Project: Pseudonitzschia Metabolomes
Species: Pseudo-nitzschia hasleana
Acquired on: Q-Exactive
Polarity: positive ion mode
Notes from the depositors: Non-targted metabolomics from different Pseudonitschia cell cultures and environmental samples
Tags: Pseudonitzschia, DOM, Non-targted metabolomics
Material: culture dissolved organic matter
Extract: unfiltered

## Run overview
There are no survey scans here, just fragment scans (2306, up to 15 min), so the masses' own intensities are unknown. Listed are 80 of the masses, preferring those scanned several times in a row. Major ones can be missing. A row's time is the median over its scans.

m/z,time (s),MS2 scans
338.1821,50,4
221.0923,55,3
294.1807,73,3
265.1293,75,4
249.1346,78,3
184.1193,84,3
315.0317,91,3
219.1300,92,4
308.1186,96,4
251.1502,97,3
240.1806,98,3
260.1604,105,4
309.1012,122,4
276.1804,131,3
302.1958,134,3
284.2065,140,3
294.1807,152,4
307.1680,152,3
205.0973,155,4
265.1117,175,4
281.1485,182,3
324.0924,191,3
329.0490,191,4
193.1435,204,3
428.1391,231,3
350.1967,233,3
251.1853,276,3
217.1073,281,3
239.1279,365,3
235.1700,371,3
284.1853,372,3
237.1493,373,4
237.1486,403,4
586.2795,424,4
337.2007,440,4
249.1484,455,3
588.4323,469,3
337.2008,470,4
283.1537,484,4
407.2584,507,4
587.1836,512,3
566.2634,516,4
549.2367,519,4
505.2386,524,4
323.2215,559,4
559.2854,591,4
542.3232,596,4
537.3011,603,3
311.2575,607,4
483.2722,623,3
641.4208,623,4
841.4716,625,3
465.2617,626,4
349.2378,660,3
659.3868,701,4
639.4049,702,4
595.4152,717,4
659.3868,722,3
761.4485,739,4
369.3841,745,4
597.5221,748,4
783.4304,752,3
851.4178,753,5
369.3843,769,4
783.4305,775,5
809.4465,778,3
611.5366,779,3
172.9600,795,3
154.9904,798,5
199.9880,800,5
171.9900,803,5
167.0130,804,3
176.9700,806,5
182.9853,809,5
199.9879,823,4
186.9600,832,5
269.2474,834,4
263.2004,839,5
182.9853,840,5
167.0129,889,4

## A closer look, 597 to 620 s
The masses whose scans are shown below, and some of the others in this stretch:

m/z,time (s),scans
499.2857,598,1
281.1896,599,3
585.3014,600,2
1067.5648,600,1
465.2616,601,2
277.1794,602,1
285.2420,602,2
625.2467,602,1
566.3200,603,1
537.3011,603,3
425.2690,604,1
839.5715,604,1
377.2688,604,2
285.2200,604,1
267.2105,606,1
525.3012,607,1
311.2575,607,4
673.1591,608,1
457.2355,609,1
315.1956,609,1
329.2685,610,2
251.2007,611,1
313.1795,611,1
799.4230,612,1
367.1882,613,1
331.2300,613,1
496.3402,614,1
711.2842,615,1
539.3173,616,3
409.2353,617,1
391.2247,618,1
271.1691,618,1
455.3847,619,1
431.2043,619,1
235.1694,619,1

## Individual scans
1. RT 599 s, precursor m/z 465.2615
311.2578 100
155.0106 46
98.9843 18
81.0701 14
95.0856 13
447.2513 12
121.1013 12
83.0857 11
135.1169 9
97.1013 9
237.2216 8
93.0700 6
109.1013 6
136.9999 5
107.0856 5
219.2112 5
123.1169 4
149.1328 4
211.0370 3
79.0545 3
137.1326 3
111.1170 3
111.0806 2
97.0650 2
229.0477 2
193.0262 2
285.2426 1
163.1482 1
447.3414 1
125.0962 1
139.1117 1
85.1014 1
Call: Best ion formula, uncertain: C22H42O8P+. (p = 0.81).
Peak formulas, by exact mass: 447.2513: C22H40O7P+ (H2O lost) | 311.2578: C19H35O3+ (C3H7O5P lost) | 237.2216: C16H29O+ | 219.2112: C16H27+ | 155.0106: C3H8O5P+ | 136.9999: C3H6O4P+ | 135.1169: C10H15+ | 123.1169: C9H15+ | 121.1013: C9H13+ | 109.1013: C8H13+ | 107.0856: C8H11+ | 98.9843: H4O4P+ | 97.1013: C7H13+ | 95.0856: C7H11+ | 93.0700: C7H9+ | 83.0857: C6H11+ | 81.0701: C6H9+

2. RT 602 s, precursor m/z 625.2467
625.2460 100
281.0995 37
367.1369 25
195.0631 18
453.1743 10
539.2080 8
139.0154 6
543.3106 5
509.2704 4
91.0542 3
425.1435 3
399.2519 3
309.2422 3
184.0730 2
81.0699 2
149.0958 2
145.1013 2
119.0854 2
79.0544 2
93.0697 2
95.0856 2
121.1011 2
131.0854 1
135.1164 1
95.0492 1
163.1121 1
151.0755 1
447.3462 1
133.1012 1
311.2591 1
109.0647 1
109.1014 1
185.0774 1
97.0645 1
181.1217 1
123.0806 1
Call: Tentatively CC1CC(=O)OC(C)CC(=O)OC(C)CC(=O)OC(C)CC(=O)OC(C)CC(=O)OC(C)CC(=O)OC(C)CC(=O)O1 (C28H42O14, [M+Na]+). This scan alone may not settle the call. (p = 0.53).
Peak formulas, by exact mass: 625.2460: C28H42NaO14+ (precursor) | 509.2704: C25H42NaO9+ (C3O5 lost) | 367.1369: C16H24NaO8+ | 309.2422: C19H33O3+ | 281.0995: C12H18NaO6+ | 195.0631: C8H12NaO4+ | 149.0958: C10H13O+ | 145.1013: C11H13+ | 121.1011: C9H13+ | 119.0854: C9H11+ | 95.0856: C7H11+ | 93.0697: C7H9+ | 91.0542: C7H7+ | 81.0699: C6H9+ | 79.0544: C6H7+
Structure candidates for C28H42O14 [M+Na]+, most likely first: CC1CC(=O)OC(C)CC(=O)OC(C)CC(=O)OC(C)CC(=O)OC(C)CC(=O)OC(C)CC(=O)OC(C)CC(=O)O1 (0.53) | CCC1OC(=O)C(CC)OC(=O)C(CC)OC(=O)C(CC)OC(=O)C(CC)OC(=O)C(CC)OC(=O)C(CC)OC1=O (0.06) | something else (0.41)

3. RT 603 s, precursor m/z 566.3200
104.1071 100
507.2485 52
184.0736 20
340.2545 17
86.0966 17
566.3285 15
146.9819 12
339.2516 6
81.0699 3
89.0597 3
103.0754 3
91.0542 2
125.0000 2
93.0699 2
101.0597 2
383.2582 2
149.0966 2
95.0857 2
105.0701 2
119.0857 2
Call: Ion C28H50NNaO7P+, likely [M+Na]+ of C28H50NO7P; structure open. (p = 0.94).
Peak formulas, by exact mass: 566.3285: C28H50NNaO7P+ (precursor) | 507.2485: C25H41NaO7P+ (C3H9N lost) | 339.2516: C18H36NaO4+ | 146.9819: C2H5NaO4P+ | 104.1071: C5H14NO+ | 86.0966: C5H12N+

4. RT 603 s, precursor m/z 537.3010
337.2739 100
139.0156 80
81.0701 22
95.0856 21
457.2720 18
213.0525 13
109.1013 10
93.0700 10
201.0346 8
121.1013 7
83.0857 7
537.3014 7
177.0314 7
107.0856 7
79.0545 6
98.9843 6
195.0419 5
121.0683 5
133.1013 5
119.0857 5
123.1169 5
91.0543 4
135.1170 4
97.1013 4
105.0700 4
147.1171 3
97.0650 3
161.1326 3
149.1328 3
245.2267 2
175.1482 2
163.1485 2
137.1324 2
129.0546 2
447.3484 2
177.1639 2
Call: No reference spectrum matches. Formula: undetermined. Low-mass fragments fit 121.1013 C9H13+, 109.1013 C8H13+, 107.0856 C8H11+, 95.0856 C7H11+, 93.0700 C7H9+, 83.0857 C6H11+, 81.0701 C6H9+, 79.0545 C6H7+.

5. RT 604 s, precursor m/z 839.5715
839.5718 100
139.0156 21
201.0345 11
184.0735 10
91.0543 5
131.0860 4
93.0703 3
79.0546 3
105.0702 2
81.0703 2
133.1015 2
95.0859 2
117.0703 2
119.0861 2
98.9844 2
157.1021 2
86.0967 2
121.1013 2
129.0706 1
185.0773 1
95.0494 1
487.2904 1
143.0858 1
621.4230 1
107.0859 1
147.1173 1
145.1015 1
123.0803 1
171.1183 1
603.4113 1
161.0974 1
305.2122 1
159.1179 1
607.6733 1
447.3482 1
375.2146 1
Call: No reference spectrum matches. Formula: undetermined. Low-mass fragments fit 133.1015 C10H13+, 131.0860 C10H11+, 121.1013 C9H13+, 119.0861 C9H11+, 117.0703 C9H9+, 105.0702 C8H9+, 95.0859 C7H11+, 93.0703 C7H9+, 91.0543 C7H7+, 86.0967 C5H12N+, 81.0703 C6H9+, 79.0546 C6H7+. Often a marker: 91.0543 (benzyl or tropylium); isomers are possible.

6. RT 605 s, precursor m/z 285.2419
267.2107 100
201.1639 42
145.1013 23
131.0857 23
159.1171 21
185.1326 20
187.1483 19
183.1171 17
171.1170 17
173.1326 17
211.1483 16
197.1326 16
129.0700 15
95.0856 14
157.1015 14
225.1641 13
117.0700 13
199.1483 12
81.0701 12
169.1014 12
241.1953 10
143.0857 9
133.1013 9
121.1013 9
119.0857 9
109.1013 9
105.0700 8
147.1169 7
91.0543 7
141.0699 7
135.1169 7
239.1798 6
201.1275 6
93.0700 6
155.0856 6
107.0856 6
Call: Best ion formula, uncertain: C17H33O3+. This scan alone may not settle the call.

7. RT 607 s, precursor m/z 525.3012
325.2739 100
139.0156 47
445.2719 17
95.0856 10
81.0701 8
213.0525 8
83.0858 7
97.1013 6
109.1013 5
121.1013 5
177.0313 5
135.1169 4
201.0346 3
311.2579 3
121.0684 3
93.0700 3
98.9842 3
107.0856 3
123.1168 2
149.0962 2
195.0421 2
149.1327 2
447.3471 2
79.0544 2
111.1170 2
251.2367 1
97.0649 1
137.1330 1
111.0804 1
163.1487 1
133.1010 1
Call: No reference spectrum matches. Formula: undetermined. Low-mass fragments fit 121.1013 C9H13+, 109.1013 C8H13+, 97.1013 C7H13+, 95.0856 C7H11+, 83.0858 C6H11+, 81.0701 C6H9+.

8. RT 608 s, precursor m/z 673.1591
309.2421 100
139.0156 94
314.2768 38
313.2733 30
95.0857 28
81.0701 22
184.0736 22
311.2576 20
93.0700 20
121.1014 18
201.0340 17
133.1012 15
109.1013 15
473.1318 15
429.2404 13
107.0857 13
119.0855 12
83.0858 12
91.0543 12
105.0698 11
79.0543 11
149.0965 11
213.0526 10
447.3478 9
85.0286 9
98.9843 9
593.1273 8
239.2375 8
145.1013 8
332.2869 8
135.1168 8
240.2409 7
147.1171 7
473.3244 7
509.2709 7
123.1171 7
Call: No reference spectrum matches. Formula: undetermined. Low-mass fragments fit 149.0965 C10H13O+, 147.1171 C11H15+, 145.1013 C11H13+, 135.1168 C10H15+, 133.1012 C10H13+, 123.1171 C9H15+, 121.1014 C9H13+, 119.0855 C9H11+, 109.1013 C8H13+, 107.0857 C8H11+, 105.0698 C8H9+, 95.0857 C7H11+, 93.0700 C7H9+, 91.0543 C7H7+, 85.0286 C4H5O2+, 83.0858 C6H11+, 81.0701 C6H9+, 79.0543 C6H7+.

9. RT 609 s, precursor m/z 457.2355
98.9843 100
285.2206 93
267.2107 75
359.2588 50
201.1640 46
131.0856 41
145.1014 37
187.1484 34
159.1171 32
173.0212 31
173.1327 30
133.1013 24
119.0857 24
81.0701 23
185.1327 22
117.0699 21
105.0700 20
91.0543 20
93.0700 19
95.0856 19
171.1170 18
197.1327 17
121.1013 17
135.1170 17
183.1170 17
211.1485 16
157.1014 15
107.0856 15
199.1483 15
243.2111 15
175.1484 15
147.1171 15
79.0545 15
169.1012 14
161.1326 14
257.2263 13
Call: Tentatively the lipid LPA 20:5 (C23H37O7P, [M+H]+). (p = 0.51).
Peak formulas, by exact mass: 359.2588: C23H35O3+ (H3PO4 lost) | 285.2206: C20H29O+ (C3H9O6P lost) | 267.2107: C20H27+ | 257.2263: C19H29+ | 243.2111: C18H27+ | 211.1485: C16H19+ | 201.1640: C15H21+ | 199.1483: C15H19+ | 197.1327: C15H17+ | 187.1484: C14H19+ | 185.1327: C14H17+ | 183.1170: C14H15+ | 175.1484: C13H19+ | 173.1327: C13H17+ | 173.0212: C3H10O6P+ | 171.1170: C13H15+ | 169.1012: C13H13+ | 161.1326: C12H17+ | 159.1171: C12H15+ | 157.1014: C12H13+ | 147.1171: C11H15+ | 145.1014: C11H13+ | 135.1170: C10H15+ | 133.1013: C10H13+ | 131.0856: C10H11+ | 121.1013: C9H13+ | 119.0857: C9H11+ | 117.0699: C9H9+ | 107.0856: C8H11+ | 105.0700: C8H9+ | 98.9843: H4O4P+ | 95.0856: C7H11+ | 93.0700: C7H9+ | 91.0543: C7H7+ | 81.0701: C6H9+ | 79.0545: C6H7+

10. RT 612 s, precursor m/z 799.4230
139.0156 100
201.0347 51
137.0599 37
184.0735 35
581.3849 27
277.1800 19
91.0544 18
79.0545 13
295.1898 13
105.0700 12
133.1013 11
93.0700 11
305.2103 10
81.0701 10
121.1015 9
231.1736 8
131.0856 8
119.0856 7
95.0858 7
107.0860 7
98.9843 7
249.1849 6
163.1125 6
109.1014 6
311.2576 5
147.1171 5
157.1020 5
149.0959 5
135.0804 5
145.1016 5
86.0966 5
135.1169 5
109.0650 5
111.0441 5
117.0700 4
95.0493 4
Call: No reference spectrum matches. Formula: undetermined. Low-mass fragments fit 163.1125 C11H15O+, 157.1020 C12H13+, 147.1171 C11H15+, 133.1013 C10H13+, 131.0856 C10H11+, 121.1015 C9H13+, 119.0856 C9H11+, 109.1014 C8H13+, 107.0860 C8H11+, 105.0700 C8H9+, 95.0858 C7H11+, 93.0700 C7H9+, 91.0544 C7H7+, 81.0701 C6H9+, 79.0545 C6H7+. Often a marker: 91.0544 (benzyl or tropylium); isomers are possible.

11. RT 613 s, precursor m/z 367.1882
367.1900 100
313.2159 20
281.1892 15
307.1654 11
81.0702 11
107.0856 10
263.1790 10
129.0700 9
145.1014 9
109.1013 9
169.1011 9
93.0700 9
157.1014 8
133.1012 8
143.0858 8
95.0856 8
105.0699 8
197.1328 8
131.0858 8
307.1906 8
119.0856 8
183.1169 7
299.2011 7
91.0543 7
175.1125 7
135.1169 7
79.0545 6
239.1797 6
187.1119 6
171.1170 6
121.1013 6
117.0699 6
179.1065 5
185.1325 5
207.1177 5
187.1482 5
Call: Ion C21H28NaO4+, likely [M+Na]+ of C21H28O4; structure open. (p = 0.77).
Peak formulas, by exact mass: 367.1900: C21H28NaO4+ (precursor) | 307.1906: C18H27O4+ (C3HNa lost) | 299.2011: C20H27O2+ (CHNaO2 lost) | 281.1892: C20H25O+ (CH3NaO3 lost) | 263.1790: C20H23+ | 239.1797: C18H23+ (C3H5NaO4 lost) | 207.1177: C16H15+ | 197.1328: C15H17+ (C6H11NaO4 lost) | 187.1482: C14H19+ (C7H9NaO4 lost) | 187.1119: C13H15O+ (C8H13NaO3 lost) | 185.1325: C14H17+ (C7H11NaO4 lost) | 183.1169: C14H15+ (C7H13NaO4 lost) | 179.1065: C11H15O2+ (C10H13NaO2 lost) | 175.1125: C12H15O+ (C9H13NaO3 lost) | 171.1170: C13H15+ (C8H13NaO4 lost) | 169.1011: C13H13+ (C8H15NaO4 lost) | 157.1014: C12H13+ | 145.1014: C11H13+ | 143.0858: C11H11+ | 135.1169: C10H15+ | 133.1012: C10H13+ | 131.0858: C10H11+ | 129.0700: C10H9+ | 121.1013: C9H13+ | 119.0856: C9H11+ | 117.0699: C9H9+ | 109.1013: C8H13+ | 107.0856: C8H11+ | 105.0699: C8H9+ | 95.0856: C7H11+ | 93.0700: C7H9+ | 91.0543: C7H7+ | 81.0702: C6H9+ | 79.0545: C6H7+

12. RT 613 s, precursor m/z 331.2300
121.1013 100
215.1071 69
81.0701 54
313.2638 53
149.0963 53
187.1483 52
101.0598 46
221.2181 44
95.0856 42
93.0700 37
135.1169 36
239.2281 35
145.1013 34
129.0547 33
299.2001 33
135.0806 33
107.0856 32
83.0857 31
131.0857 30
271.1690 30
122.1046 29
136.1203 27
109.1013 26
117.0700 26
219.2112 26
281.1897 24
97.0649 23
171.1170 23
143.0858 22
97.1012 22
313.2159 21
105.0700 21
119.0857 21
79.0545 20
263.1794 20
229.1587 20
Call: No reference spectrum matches. Formula: undetermined. Low-mass fragments fit 131.0857 C10H11+, 129.0547 C6H9O3+, 121.1013 C9H13+, 119.0857 C9H11+, 117.0700 C9H9+, 109.1013 C8H13+, 107.0856 C8H11+, 105.0700 C8H9+, 101.0598 C5H9O2+, 97.1012 C7H13+, 97.0649 C6H9O+, 95.0856 C7H11+, 93.0700 C7H9+, 83.0857 C6H11+, 81.0701 C6H9+, 79.0545 C6H7+.

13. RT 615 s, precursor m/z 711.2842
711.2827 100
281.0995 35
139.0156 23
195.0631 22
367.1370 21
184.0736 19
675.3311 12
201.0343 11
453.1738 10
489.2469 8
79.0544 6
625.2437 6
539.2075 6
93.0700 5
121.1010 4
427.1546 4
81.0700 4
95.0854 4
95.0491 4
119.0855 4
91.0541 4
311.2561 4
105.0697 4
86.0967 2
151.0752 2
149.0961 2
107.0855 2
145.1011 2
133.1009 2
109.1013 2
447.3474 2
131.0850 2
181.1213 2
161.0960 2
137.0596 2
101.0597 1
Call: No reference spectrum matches. Formula: undetermined. Low-mass fragments fit 149.0961 C10H13O+, 145.1011 C11H13+, 133.1009 C10H13+, 121.1010 C9H13+, 119.0855 C9H11+, 107.0855 C8H11+, 105.0697 C8H9+, 95.0854 C7H11+, 95.0491 C6H7O+, 93.0700 C7H9+, 91.0541 C7H7+, 86.0967 C5H12N+, 81.0700 C6H9+, 79.0544 C6H7+.

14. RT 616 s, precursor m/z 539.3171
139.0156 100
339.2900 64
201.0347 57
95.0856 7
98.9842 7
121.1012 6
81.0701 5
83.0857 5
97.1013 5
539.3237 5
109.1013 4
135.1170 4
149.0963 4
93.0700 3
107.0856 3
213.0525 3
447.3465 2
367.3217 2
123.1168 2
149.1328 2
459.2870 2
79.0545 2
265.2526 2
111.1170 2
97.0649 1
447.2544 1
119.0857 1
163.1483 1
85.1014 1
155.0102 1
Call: Best ion formula, uncertain: C26H52O7PS+. (p = 0.61).
Peak formulas, by exact mass: 339.2900: C21H39O3+ | 139.0156: C3H8O4P+ | 121.1012: C9H13+ | 109.1013: C8H13+ | 98.9842: H4O4P+ | 97.1013: C7H13+ | 95.0856: C7H11+ | 83.0857: C6H11+ | 81.0701: C6H9+

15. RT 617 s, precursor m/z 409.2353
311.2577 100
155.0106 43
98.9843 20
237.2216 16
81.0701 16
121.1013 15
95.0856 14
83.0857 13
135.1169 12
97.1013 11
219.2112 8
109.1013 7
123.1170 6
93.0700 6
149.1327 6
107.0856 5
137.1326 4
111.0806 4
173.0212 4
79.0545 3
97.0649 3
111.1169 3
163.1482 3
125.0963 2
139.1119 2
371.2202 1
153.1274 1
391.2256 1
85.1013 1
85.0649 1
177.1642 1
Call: Tentatively the lipid LPA 16:1 (C19H37O7P, [M+H]+). (p = 0.56).
Peak formulas, by exact mass: 311.2577: C19H35O3+ (H3PO4 lost) | 237.2216: C16H29O+ (C3H9O6P lost) | 219.2112: C16H27+ | 155.0106: C3H8O5P+ | 149.1327: C11H17+ | 135.1169: C10H15+ | 123.1170: C9H15+ | 121.1013: C9H13+ | 109.1013: C8H13+ | 107.0856: C8H11+ | 98.9843: H4O4P+ | 97.1013: C7H13+ | 95.0856: C7H11+ | 93.0700: C7H9+ | 83.0857: C6H11+ | 81.0701: C6H9+

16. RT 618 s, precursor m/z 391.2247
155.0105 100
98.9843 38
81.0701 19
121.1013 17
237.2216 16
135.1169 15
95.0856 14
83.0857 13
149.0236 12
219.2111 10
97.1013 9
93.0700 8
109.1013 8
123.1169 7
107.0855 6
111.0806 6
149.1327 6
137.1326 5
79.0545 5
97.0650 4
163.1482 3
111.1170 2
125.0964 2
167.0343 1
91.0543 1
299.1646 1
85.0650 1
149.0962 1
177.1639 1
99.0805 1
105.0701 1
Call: Comes out with scan 15, and the two masses fit one molecule, C19H37O7P, as [M+H]+ there and [M+H-H2O]+ here. So this ion is probably C19H36O6P+.
Peak formulas, by exact mass: 237.2216: C16H29O+ (C3H7O5P lost) | 219.2111: C16H27+ (C3H9O6P lost) | 155.0105: C3H8O5P+ | 149.1327: C11H17+ | 149.0236: C8H5O3+ | 137.1326: C10H17+ | 135.1169: C10H15+ | 123.1169: C9H15+ | 121.1013: C9H13+ | 111.0806: C7H11O+ | 109.1013: C8H13+ | 107.0855: C8H11+ | 98.9843: H4O4P+ | 97.1013: C7H13+ | 95.0856: C7H11+ | 93.0700: C7H9+ | 83.0857: C6H11+ | 81.0701: C6H9+ | 79.0545: C6H7+

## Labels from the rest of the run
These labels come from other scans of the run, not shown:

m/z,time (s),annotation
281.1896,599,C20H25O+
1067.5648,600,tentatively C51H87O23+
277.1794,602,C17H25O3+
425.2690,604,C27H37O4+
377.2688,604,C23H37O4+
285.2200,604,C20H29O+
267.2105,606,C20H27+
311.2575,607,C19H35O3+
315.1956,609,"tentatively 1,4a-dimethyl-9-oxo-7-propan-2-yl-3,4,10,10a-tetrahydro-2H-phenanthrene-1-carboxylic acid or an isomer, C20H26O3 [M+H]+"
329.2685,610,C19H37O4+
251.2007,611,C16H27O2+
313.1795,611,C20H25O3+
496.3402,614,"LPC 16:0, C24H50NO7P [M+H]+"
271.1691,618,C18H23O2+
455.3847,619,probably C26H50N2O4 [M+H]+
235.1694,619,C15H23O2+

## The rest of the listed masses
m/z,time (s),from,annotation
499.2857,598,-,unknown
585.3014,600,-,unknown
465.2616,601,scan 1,tentatively C22H42O8P+
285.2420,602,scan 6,tentatively C17H33O3+
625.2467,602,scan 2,"tentatively CC1CC(=O)OC(C)CC(=O)OC(C)CC(=O)OC(C)CC(=O)OC(C)CC(=O)OC(C)CC(=O)OC(C)CC(=O)O1, C28H42O14 [M+Na]+, usually a lab contaminant"
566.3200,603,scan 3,probably C28H50NO7P [M+Na]+
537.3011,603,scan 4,unknown
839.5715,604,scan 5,unknown
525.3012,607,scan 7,unknown
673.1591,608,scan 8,unknown
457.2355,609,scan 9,"tentatively LPA 20:5, C23H37O7P [M+H]+"
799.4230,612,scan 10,unknown
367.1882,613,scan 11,probably C21H28O4 [M+Na]+
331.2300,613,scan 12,unknown
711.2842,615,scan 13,unknown
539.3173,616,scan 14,tentatively C26H52O7PS+
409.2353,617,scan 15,"tentatively LPA 16:1, C19H37O7P [M+H]+"
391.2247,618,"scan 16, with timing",probably [M+H-H2O]+ of the molecule that gives 409.2353 (tentatively LPA 16:1)
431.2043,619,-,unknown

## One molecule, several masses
- At 617 s, 2 masses probably come from one molecule, tentatively LPA 16:1 (C19H37O7P): 409.2353 [M+H]+ and 391.2247 [M+H-H2O]+.